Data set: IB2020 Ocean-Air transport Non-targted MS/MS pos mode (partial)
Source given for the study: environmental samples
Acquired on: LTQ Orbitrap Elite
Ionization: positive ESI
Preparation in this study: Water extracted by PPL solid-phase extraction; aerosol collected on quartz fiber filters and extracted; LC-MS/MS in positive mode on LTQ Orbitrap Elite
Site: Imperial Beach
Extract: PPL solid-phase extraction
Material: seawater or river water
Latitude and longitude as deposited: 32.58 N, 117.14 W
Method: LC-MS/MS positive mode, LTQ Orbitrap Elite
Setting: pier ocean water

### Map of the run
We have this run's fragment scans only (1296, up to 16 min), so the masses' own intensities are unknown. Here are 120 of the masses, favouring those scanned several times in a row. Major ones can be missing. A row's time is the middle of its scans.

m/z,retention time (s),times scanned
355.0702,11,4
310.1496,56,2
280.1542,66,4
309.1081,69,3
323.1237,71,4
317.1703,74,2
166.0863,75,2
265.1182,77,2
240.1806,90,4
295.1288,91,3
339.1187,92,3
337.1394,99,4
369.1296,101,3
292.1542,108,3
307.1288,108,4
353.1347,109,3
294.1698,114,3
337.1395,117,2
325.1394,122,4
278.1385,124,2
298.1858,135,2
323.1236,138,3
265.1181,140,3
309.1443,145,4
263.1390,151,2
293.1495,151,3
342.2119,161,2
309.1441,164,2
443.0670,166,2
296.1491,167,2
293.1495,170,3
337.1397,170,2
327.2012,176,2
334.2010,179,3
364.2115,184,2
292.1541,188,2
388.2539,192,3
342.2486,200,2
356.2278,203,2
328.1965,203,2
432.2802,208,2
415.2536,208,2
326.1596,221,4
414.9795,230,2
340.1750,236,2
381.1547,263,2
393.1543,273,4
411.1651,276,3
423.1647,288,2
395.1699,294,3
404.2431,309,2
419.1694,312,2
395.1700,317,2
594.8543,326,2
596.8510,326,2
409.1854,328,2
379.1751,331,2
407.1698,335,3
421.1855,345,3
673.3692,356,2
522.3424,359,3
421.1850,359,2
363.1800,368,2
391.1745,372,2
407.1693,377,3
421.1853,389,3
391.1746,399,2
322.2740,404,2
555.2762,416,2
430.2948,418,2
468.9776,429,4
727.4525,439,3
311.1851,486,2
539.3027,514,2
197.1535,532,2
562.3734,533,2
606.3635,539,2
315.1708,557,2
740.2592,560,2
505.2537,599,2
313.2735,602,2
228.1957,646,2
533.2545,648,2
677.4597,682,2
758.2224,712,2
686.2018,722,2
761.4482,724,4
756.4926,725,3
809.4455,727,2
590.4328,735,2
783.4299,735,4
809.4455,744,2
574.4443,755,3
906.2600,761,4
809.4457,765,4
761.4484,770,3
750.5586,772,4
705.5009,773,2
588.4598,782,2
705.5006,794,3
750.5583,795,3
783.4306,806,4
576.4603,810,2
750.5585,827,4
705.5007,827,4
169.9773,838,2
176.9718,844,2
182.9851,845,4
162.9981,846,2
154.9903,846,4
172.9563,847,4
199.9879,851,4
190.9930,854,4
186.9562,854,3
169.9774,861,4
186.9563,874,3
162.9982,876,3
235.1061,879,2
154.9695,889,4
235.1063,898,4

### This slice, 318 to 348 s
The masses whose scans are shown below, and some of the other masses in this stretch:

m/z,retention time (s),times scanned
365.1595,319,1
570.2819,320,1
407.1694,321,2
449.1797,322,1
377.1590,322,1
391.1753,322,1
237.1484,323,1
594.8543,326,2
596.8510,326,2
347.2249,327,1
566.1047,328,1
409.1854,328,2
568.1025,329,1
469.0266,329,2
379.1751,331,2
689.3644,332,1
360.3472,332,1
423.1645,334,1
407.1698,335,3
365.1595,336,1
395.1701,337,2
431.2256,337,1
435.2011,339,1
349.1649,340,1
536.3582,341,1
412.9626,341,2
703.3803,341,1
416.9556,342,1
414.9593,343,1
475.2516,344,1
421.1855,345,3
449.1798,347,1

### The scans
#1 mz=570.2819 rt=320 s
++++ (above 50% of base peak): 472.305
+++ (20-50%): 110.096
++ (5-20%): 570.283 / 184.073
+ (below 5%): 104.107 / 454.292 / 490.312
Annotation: Mass differences fit H3PO4 to 472.305. Candidate ion formulas, none certain: C28H45NO9P+, score 0.67. If right, neutral C28H44NO9P, [M+H]+. Under C28H45NO9P+: fragment formulas: 472.305 C28H42NO5+, 184.073 C5H15NO4P+, 110.096 C7H12N+.

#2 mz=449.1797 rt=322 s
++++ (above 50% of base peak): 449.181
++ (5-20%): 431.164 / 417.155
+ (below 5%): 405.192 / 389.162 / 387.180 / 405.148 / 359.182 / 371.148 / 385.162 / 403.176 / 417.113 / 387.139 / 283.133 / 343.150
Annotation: Ion formula C23H29O9+; adduct and structure open. A better scan would help confirm this.

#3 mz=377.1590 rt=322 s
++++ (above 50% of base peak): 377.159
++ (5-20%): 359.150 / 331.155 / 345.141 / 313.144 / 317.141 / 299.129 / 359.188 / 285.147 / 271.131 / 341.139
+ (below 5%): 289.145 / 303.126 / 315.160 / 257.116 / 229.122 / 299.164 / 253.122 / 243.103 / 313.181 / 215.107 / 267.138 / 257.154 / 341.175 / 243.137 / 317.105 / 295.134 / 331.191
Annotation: Ion formula C20H25O7+; adduct and structure open. Another ion of the same compound would help confirm this.

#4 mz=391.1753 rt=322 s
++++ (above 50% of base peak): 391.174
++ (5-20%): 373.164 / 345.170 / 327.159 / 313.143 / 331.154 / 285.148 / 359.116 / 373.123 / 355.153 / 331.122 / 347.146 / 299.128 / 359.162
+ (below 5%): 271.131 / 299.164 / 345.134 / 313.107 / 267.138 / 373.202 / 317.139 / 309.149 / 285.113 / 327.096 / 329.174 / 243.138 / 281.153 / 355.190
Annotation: C21H27O7+; most likely C21H26O7 as [M+H]+. No structure assigned.

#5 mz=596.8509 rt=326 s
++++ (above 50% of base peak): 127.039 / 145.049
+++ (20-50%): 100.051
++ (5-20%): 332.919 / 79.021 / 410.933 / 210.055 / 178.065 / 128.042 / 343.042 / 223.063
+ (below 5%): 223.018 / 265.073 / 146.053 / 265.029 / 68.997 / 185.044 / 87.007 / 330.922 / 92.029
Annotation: By mass alone: 145.049 C6H9O4+, 127.039 C6H7O3+.

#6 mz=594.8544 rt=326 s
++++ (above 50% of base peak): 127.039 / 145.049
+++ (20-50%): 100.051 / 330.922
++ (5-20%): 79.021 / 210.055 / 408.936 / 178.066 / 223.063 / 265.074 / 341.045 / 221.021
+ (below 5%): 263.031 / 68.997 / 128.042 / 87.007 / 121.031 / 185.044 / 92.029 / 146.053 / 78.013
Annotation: By mass alone: 145.049 C6H9O4+, 127.039 C6H7O3+.

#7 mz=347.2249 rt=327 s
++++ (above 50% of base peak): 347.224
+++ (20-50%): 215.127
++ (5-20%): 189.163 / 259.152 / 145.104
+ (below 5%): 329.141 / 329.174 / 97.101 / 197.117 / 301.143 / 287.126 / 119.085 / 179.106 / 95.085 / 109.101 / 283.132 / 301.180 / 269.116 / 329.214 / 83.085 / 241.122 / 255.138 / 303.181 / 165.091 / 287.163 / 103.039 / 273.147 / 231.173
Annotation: Mass differences fit H2O to 329.214. By mass alone: 119.085 C9H11+, 109.101 C8H13+, 103.039 C4H7O3+, 97.101 C7H13+, 95.085 C7H11+, 83.085 C6H11+.

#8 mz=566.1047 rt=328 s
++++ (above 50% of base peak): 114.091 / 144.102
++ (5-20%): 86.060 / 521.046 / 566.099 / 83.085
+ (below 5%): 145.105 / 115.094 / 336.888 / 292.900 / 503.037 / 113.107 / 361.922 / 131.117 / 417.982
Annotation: By mass alone: 144.102 C7H14NO2+, 114.091 C6H12NO+, 86.060 C4H8NO+, 83.085 C6H11+.

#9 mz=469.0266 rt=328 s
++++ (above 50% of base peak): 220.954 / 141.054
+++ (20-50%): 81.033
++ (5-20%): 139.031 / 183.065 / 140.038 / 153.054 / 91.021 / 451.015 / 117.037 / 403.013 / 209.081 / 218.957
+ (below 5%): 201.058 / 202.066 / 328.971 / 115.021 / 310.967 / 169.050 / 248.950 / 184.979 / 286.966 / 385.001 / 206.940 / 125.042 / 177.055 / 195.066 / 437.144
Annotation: By mass alone: 153.054 C8H9O3+, 141.054 C7H9O3+, 81.033 C5H5O+.

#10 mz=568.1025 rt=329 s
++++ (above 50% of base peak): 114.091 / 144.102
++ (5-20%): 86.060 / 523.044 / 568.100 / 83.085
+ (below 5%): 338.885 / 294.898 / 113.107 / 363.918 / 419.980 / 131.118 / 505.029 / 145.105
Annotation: By mass alone: 144.102 C7H14NO2+, 114.091 C6H12NO+, 86.060 C4H8NO+, 83.085 C6H11+.

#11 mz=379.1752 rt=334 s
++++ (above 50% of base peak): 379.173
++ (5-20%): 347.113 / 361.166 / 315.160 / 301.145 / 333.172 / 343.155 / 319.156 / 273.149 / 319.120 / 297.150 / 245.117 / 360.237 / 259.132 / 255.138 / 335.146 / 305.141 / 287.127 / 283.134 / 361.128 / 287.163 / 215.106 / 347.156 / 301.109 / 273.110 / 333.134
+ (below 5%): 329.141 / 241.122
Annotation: Ion formula C20H27O7+; adduct and structure open. A better scan would help confirm this.

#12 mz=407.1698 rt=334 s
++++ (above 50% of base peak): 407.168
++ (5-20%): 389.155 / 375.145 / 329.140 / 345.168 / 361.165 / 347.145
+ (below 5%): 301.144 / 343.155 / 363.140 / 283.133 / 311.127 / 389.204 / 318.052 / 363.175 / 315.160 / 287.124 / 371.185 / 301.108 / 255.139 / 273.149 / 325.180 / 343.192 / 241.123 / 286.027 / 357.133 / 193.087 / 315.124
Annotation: Ion formula C21H27O8+; adduct and structure open.

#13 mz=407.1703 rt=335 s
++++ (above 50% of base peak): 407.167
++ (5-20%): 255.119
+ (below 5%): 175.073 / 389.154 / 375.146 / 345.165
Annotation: Ion formula C21H27O8+; adduct and structure open. A better scan would help confirm this.

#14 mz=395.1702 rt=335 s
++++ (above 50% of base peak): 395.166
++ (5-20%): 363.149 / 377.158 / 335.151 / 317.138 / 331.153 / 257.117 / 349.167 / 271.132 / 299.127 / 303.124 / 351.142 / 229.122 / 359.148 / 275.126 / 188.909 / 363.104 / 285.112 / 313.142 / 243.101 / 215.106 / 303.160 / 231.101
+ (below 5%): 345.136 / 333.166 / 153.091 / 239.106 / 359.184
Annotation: C20H27O8+; most likely C20H26O8 as [M+H]+. No structure assigned.
Assigned peaks: 153.091 = C9H13O2+ | 215.106 = C14H15O2+ | 229.122 = C15H17O2+ | 231.101 = C14H15O3+ | 243.101 = C15H15O3+ | 257.117 = C16H17O3+ | 271.132 = C17H19O3+ | 275.126 = C16H19O4+ | 299.127 = C18H19O4+ | 313.142 = C19H21O4+ | 331.153 = C19H23O5+ (loss of CH2O2 + H2O) | 351.142 = C18H23O7+ (loss of C2H4O) | 359.148 = C20H23O6+ (loss of 2 H2O) | 377.158 = C20H25O7+ (loss of H2O) | 395.166 = C20H27O8+ precursor

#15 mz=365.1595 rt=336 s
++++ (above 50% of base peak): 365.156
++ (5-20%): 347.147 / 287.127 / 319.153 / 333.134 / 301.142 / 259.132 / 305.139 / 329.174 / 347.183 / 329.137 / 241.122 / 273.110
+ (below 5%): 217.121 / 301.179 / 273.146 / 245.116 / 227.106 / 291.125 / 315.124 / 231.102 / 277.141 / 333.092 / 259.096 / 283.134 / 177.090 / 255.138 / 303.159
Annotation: Mass differences fit H2O to 347.147, 2 H2O to 329.137, CH2O2 to 319.153, CH2O2 + H2O to 301.142. Candidate ion formulas, none certain: C19H25O7+, score 0.86. If right, neutral C19H24O7, [M+H]+. Under C19H25O7+: fragment formulas: 347.147 C19H23O6+, 329.137 C19H21O5+, 319.153 C18H23O5+, 301.142 C18H21O4+, 287.127 C17H19O4+, 259.132 C16H19O3+, 259.096 C15H15O4+, 245.116 C15H17O3+, 231.102 C14H15O3+, 227.106 C15H15O2+, 217.121 C14H17O2+, 177.090 C11H13O2+.

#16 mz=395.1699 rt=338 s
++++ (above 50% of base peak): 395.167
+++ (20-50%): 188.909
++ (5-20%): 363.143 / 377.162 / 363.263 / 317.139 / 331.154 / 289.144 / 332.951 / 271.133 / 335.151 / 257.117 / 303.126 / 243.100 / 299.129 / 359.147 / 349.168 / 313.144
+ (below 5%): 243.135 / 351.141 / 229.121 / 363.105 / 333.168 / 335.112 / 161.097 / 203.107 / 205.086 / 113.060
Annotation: C20H27O8+; most likely C20H26O8 as [M+H]+. No structure assigned.

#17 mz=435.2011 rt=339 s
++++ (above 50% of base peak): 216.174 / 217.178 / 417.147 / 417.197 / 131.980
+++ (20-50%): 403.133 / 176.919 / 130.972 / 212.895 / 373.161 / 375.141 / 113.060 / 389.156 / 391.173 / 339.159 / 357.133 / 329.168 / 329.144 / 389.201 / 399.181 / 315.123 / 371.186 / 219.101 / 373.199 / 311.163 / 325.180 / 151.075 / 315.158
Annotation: Best ion formula, uncertain: C23H31O8+.

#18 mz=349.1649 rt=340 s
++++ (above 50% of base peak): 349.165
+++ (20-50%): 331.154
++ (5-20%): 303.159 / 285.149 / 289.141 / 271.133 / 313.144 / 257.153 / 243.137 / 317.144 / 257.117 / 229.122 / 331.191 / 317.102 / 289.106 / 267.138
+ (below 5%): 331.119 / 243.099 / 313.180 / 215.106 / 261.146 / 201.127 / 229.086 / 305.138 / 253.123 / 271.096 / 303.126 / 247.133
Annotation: Ion formula C19H25O6+; adduct and structure open. A better scan would help confirm this.

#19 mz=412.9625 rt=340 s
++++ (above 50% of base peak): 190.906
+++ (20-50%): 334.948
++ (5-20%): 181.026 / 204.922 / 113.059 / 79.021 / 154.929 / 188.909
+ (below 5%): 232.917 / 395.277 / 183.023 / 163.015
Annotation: Likely inorganic or metal-containing ion.

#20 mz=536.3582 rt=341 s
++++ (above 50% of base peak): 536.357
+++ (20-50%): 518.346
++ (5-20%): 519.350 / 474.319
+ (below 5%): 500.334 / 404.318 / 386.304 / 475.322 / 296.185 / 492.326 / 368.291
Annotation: Best ion formula, uncertain: C30H50NO7+.
Assigned peaks: 474.319 = C28H44NO5+ (loss of C2H6O2) | 500.334 = C30H46NO5+ (loss of 2 H2O) | 518.346 = C30H48NO6+ (loss of H2O) | 536.357 = C30H50NO7+ precursor

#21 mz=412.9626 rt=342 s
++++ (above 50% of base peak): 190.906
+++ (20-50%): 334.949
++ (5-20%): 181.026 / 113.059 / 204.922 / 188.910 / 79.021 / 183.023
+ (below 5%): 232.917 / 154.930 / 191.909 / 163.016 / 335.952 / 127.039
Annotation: Likely inorganic or metal-containing ion.

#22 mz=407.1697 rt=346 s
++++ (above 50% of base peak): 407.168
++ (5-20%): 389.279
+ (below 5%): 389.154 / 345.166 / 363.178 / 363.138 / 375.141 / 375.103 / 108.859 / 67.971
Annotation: Ion formula C21H27O8+; adduct and structure open. A better scan would help confirm this.

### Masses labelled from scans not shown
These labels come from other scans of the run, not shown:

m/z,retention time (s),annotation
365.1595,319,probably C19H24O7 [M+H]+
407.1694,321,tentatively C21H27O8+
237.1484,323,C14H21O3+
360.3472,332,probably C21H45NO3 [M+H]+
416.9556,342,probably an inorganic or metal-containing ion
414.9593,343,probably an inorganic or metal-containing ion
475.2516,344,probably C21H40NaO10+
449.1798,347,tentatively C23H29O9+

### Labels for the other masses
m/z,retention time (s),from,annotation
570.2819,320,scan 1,unassigned
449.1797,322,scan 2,probably C23H29O9+
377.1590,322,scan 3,probably C20H25O7+
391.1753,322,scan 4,probably C21H26O7 [M+H]+
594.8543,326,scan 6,unassigned
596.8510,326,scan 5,unassigned
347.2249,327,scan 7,unassigned
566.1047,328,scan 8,unassigned
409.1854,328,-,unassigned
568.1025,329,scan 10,unassigned
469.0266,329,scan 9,unassigned
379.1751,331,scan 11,probably C20H27O7+
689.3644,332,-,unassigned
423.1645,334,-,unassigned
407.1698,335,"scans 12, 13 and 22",probably C21H27O8+
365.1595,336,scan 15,unassigned
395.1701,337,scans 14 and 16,probably C20H26O8 [M+H]+
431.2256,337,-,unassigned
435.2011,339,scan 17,tentatively C23H31O8+
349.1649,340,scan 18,probably C19H25O6+
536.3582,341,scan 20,tentatively C30H50NO7+
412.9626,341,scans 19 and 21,probably an inorganic or metal-containing ion
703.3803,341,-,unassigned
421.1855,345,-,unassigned